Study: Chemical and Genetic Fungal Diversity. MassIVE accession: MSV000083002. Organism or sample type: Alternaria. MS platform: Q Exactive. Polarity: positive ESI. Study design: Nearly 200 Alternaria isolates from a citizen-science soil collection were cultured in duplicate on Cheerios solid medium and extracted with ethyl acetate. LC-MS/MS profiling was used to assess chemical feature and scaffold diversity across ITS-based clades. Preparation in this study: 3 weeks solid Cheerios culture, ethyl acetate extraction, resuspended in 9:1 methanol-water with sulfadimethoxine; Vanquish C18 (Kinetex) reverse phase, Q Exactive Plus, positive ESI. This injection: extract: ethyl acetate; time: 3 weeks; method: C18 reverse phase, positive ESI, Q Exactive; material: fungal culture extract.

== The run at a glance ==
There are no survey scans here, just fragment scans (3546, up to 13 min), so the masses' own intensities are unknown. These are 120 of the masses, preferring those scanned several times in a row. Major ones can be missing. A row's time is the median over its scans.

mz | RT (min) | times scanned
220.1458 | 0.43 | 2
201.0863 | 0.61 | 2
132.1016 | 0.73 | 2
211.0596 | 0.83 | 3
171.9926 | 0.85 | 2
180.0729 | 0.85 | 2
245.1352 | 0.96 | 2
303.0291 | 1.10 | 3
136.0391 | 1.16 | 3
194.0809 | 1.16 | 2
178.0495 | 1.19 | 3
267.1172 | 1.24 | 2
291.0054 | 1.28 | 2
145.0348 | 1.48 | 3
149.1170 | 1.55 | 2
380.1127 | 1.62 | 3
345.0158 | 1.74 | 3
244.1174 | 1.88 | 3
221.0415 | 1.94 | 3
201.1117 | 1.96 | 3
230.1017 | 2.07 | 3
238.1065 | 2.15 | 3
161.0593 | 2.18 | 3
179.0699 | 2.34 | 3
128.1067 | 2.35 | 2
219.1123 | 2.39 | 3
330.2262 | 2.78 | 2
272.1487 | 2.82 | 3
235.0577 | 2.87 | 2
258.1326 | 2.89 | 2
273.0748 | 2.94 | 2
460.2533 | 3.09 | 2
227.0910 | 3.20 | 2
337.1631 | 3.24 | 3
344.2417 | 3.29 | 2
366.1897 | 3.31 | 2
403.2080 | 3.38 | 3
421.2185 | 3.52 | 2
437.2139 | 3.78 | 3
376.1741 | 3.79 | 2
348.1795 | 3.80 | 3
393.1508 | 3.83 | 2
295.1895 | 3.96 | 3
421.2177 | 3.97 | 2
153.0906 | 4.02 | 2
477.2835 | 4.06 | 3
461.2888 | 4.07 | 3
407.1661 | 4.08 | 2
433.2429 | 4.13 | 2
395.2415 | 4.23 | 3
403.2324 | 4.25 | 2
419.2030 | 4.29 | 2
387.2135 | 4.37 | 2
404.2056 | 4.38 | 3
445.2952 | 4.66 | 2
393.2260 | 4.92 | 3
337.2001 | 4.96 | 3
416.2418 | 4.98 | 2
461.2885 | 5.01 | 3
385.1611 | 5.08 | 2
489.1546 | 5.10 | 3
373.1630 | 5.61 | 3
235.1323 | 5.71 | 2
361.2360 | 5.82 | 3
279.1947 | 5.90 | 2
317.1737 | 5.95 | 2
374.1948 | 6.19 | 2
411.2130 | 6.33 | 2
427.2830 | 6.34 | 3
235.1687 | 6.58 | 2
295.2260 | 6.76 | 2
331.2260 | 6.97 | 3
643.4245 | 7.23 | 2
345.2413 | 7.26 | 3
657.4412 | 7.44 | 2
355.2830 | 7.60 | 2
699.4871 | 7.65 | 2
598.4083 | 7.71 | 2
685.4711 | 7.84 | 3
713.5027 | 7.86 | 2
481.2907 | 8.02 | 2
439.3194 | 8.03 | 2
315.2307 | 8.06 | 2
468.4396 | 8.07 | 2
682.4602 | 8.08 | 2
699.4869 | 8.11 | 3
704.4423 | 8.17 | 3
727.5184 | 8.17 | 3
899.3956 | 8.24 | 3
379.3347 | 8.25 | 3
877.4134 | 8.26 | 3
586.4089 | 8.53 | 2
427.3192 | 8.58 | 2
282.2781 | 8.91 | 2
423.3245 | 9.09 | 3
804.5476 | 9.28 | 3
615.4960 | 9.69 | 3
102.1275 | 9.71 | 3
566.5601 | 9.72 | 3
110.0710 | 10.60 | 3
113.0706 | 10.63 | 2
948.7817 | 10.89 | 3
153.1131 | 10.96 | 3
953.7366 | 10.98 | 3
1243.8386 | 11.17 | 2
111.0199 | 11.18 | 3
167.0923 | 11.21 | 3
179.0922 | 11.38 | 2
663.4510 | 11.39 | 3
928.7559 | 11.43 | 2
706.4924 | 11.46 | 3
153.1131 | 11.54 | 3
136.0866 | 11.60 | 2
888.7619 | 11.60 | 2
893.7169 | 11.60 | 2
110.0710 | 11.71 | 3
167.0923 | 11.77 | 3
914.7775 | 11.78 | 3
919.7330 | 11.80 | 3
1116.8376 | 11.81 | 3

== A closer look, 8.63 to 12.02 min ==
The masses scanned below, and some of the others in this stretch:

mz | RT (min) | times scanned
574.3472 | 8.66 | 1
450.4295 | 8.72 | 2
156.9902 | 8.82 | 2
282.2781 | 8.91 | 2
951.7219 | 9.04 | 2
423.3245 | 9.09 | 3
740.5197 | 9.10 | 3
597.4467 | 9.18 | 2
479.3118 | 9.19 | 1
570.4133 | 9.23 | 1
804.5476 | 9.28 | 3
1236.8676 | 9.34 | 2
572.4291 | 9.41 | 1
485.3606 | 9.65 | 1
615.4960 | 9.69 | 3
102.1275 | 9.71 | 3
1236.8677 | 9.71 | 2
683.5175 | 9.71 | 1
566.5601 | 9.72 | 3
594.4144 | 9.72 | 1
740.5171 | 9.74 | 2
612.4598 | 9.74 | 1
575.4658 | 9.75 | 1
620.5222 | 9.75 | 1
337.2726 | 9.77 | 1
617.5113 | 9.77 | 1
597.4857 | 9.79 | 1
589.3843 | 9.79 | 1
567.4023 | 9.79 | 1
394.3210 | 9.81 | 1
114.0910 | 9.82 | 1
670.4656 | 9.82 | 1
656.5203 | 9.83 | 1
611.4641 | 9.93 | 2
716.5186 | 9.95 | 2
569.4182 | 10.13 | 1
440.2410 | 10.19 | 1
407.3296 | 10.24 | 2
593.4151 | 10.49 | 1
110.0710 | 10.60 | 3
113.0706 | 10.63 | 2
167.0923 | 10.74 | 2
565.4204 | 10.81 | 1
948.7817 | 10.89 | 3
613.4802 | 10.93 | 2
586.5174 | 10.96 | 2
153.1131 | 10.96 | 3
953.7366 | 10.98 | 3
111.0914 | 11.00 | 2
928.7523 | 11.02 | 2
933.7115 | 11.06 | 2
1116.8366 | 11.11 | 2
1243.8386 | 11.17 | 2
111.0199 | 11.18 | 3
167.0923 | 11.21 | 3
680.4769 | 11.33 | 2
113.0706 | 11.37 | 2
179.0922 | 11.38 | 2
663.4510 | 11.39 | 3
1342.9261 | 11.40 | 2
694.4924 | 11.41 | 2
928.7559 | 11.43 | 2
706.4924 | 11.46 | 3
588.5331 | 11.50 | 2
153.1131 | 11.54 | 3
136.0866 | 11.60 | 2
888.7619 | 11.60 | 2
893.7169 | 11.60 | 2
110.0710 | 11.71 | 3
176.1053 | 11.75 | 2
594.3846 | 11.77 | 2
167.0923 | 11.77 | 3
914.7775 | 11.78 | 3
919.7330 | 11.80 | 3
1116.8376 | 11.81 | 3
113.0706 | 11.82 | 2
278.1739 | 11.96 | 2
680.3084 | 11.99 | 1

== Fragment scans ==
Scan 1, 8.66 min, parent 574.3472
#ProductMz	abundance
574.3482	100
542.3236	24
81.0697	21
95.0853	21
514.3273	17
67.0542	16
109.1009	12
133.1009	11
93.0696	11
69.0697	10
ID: Precursor loses C2H4O2 to 514.3273. Small ions: 133.1009 C10H13+, 109.1009 C8H13+, 95.0853 C7H11+, 81.0697 C6H9+, 67.0542 C5H7+. Ranked ion formulas (unconfirmed): C29H53NO8P+ 0.25. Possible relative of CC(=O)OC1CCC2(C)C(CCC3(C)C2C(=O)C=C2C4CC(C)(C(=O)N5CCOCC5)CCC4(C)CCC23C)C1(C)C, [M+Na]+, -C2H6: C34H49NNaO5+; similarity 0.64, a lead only.

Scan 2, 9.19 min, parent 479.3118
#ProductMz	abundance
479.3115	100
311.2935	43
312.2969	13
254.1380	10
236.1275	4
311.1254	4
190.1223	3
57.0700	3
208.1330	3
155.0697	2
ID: Tentative composition C29H44NaO4+. This ion alone may not settle the call.

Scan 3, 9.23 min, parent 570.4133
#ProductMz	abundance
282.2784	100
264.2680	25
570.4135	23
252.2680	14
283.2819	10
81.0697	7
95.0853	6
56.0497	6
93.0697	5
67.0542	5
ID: The ion is C35H56NO5+.

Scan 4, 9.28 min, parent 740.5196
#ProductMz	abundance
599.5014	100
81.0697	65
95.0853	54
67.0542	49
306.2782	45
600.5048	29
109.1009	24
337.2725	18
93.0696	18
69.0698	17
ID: Peaks explained: 599.5014 C39H67O4+, 95.0853 C7H11+, 81.0697 C6H9+. PE 36:4, C41H74NO8P, [M+H]+; phosphatidylethanolamine by its class-specific fragments.

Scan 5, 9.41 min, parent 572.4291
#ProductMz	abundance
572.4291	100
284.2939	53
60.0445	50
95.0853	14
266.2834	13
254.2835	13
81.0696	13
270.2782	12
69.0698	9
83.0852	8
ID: Assigned ions: 284.2939 C18H38NO+, 95.0853 C7H11+, 60.0445 C2H6NO+. Tentative composition C35H58NO5+.

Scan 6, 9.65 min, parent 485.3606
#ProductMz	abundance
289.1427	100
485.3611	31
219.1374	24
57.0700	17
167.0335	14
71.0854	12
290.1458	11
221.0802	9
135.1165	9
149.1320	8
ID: Tentative composition C31H49O4+.

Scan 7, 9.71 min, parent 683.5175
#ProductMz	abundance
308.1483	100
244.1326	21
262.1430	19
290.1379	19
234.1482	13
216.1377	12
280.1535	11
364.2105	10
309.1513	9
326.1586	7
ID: Fragments: 308.1483 C16H22NO5+, 262.1430 C15H20NO3+, 244.1326 C15H18NO2+. Tentative composition C38H71N2O8+.

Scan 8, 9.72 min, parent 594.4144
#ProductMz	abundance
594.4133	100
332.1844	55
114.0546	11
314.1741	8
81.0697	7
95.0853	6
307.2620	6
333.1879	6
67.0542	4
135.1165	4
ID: Small ions: 135.1165 C10H15+, 114.0546 C5H8NO2+, 95.0853 C7H11+, 81.0697 C6H9+, 67.0542 C5H7+. Ranked ion formulas (unconfirmed): C37H56NO5+ 0.71.

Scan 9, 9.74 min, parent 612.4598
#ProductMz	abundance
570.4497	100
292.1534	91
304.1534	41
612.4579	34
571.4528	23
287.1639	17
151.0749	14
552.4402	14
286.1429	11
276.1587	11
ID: Precursor loses C2H2O to 570.4497, C2H4O2 to 552.4402. Ranked ion formulas (unconfirmed): C38H62NO5+ 0.78. If C38H62NO5+: assigned ions: 570.4497 C36H60NO4+, 304.1534 C17H22NO4+, 292.1534 C16H22NO4+, 287.1639 C18H23O3+.

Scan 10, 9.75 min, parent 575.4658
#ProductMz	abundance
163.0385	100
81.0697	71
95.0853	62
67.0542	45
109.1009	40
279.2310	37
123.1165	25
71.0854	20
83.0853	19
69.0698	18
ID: Tentative composition C36H63O5+. This scan alone may not settle the call.

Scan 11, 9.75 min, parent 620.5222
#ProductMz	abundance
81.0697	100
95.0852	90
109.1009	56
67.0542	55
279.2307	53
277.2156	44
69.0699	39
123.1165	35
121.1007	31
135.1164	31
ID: Fragment formulas: 95.0852 C7H11+, 81.0697 C6H9+. Likely formula C38H66O5 ([M+NH4]+, ion C38H70NO5+).

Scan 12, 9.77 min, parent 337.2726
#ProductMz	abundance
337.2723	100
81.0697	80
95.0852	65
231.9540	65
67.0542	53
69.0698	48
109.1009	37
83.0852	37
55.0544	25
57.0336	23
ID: Probably MG 18:2, C21H38O4, as [M+H-H2O]+.

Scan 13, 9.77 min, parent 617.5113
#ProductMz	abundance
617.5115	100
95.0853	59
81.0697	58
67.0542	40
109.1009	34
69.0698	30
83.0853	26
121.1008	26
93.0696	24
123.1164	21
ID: Tentative composition C39H69O5+.

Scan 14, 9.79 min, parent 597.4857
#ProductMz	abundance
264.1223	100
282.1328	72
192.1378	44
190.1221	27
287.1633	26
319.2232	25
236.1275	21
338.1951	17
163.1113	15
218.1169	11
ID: The ion is C39H65O4+. This scan alone may not settle the call. Some main peaks are unassigned, so the spectrum may be mixed.

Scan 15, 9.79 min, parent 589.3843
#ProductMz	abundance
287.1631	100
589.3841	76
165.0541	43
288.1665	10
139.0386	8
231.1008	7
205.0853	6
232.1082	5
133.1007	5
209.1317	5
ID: Likely formula C36H54O5 ([M+Na]+, ion C36H54NaO5+). This ion alone may not settle the call.

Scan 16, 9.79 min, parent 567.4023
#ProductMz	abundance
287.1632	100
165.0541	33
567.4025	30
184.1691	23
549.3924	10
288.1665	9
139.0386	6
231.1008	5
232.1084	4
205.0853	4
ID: Appears at about the same time as scan 15, and together they fit one molecule, C36H54O5, as [M+Na]+ there and [M+H]+ here. So this ion is probably C36H55O5+.

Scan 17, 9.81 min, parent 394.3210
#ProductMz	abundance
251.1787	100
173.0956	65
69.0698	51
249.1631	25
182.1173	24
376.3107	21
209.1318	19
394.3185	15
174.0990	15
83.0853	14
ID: Precursor loses H2O to 376.3107. Small ions: 83.0853 C6H11+, 69.0698 C5H9+.

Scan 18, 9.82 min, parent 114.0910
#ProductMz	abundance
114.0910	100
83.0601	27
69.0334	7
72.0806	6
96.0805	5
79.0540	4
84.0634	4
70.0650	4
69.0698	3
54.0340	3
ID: Precursor loses H2O to 96.0805, H2O + NH3 to 79.0540, C2H2O to 72.0806, C2H7N to 69.0334. Fragment formulas: 96.0805 C6H10N+, 79.0540 C6H7+, 72.0806 C4H10N+, 70.0650 C4H8N+, 69.0698 C5H9+, 69.0334 C4H5O+. Likely formula C6H11NO ([M+H]+, ion C6H12NO+).
Possible structures for C6H11NO [M+H]+ (probability):
- Caprolactam, OC1=NCCCCC1: 41%
- 3-iminohexan-2-one, CCCC(=N)C(C)=O: 4%
- none of these: 55%

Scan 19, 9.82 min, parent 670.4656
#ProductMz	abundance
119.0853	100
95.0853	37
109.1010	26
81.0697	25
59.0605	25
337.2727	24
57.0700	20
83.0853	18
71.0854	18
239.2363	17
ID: Likely formula C40H60O7 ([M+NH4]+, ion C40H64NO7+). This scan alone may not settle the call.

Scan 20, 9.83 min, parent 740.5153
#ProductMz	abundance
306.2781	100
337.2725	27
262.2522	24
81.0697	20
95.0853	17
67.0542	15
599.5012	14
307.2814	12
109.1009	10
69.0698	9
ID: Probably PE 34:1, C39H76NO8P, as [M+Na]+. This ion alone may not settle the call.

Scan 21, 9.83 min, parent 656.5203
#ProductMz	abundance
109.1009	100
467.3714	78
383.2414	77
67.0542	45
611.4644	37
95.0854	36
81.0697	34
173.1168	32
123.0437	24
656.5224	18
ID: Precursor loses C2H7N to 611.4644. Tentative composition C41H70NO5+. The call may need more than this one scan.

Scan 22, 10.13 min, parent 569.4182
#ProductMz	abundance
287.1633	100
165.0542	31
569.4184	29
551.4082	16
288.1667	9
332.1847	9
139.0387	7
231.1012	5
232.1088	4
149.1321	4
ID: The ion is C36H57O5+.

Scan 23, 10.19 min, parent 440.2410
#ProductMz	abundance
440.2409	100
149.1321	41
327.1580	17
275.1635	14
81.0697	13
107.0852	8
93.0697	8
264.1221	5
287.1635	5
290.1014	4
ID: Tentative composition C26H34NO5+.

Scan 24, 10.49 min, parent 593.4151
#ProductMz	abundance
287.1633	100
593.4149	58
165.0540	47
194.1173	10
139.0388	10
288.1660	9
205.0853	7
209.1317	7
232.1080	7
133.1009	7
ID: Small ions: 139.0388 C7H7O3+, 133.1009 C10H13+.

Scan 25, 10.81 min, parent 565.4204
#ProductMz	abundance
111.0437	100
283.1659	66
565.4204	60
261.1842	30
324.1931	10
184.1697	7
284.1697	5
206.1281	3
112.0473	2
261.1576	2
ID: Likely formula C35H58O4 ([M+Na]+, ion C35H58NaO4+). This ion alone may not settle the call.

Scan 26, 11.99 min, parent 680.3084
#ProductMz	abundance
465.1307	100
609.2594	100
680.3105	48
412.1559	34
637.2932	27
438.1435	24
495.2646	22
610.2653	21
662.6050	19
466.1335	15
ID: Peaks explained: 609.2594 C34H34FN6O4+, 465.1307 C25H17N6O4+. Ion C36H39FN9O4+; neutral C36H38FN9O4, RDBE 22; structure open.

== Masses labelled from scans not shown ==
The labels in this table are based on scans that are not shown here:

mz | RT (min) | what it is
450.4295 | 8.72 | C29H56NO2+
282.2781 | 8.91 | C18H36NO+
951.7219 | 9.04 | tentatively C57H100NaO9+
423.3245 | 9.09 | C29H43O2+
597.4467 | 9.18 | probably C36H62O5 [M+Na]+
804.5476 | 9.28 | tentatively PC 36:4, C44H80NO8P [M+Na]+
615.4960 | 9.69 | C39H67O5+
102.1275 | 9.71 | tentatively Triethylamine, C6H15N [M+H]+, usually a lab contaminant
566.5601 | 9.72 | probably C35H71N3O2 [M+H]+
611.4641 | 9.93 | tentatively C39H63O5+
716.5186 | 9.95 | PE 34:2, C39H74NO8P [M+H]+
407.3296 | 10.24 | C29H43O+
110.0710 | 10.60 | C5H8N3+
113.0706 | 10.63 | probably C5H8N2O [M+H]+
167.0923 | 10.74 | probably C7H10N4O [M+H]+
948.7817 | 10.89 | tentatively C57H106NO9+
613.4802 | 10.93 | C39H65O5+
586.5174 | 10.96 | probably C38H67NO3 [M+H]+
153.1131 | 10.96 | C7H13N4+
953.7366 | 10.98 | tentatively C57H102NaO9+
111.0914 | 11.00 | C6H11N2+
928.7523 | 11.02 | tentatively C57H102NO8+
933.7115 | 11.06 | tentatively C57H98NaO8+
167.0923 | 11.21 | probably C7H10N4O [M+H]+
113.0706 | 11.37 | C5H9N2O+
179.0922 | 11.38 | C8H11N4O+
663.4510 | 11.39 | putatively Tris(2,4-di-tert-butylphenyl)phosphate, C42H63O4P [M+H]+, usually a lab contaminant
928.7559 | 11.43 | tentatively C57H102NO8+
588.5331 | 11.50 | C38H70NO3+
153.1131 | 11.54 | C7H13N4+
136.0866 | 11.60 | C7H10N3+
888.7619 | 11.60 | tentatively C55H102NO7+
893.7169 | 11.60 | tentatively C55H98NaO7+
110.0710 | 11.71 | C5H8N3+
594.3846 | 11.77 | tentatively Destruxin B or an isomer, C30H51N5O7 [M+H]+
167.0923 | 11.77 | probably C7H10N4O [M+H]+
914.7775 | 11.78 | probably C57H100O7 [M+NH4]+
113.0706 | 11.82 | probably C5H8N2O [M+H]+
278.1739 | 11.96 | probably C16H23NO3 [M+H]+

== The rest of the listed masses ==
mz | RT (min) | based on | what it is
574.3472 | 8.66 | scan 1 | unlabelled
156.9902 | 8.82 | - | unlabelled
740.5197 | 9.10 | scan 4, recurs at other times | PE 36:4, C41H74NO8P [M+H]+ (perhaps background, or a peak's tail)
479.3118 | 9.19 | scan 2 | tentatively C29H44NaO4+
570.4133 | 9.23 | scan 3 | C35H56NO5+
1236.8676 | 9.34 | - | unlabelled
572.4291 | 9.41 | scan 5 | tentatively C35H58NO5+
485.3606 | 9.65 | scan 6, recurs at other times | tentatively C31H49O4+ (perhaps background, or a peak's tail)
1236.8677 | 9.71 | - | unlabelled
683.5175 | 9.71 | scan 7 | tentatively C38H71N2O8+
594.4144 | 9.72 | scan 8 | unlabelled
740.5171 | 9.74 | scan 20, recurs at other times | likely PE 34:1, C39H76NO8P [M+Na]+ (perhaps background, or a peak's tail)
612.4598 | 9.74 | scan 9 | unlabelled
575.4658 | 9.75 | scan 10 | tentatively C36H63O5+
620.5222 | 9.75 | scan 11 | probably C38H66O5 [M+NH4]+
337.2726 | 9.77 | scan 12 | likely MG 18:2, C21H38O4 [M+H-H2O]+
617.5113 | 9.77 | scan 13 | tentatively C39H69O5+
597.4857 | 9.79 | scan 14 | probably C39H65O4+ (the spectrum may be mixed)
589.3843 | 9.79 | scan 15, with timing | probably [M+Na]+ of the molecule that gives 567.4023 (C36H54O5)
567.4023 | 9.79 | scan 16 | probably C36H54O5 [M+H]+
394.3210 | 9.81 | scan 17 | unlabelled
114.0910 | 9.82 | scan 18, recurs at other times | probably C6H11NO [M+H]+ (perhaps background, or a peak's tail)
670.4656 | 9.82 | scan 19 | probably C40H60O7 [M+NH4]+
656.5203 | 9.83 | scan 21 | tentatively C41H70NO5+
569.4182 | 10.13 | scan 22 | C36H57O5+
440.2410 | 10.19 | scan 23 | tentatively C26H34NO5+
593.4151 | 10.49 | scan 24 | unlabelled
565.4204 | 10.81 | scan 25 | probably C35H58O4 [M+Na]+
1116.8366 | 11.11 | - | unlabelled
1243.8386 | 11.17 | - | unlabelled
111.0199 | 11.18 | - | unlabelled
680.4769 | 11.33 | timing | probably [M+NH4]+ of the molecule that gives 663.4510 (putatively Tris(2,4-di-tert-butylphenyl)phosphate), usually a lab contaminant
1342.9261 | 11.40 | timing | probably [2M+NH4]+ of the molecule that gives 663.4510 (putatively Tris(2,4-di-tert-butylphenyl)phosphate), usually a lab contaminant
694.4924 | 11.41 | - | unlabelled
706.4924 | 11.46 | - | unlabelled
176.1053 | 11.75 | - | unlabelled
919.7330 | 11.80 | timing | probably [M+Na]+ of the molecule that gives 914.7775 (C57H100O7)
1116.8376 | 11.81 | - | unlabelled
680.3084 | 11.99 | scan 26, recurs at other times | C36H39FN9O4+ (perhaps background, or a peak's tail)

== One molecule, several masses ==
- At 9.79 min, 2 masses probably come from one molecule, C36H54O5: 567.4023 [M+H]+ and 589.3843 [M+Na]+.
- At 11.39 min, 3 masses probably come from one molecule, putatively Tris(2,4-di-tert-butylphenyl)phosphate (C42H63O4P), usually a lab contaminant: 663.4510 [M+H]+, 680.4769 [M+NH4]+ and 1342.9261 [2M+NH4]+.
- At 11.78 min, 2 masses probably come from one molecule, C57H100O7: 914.7775 [M+NH4]+ and 919.7330 [M+Na]+.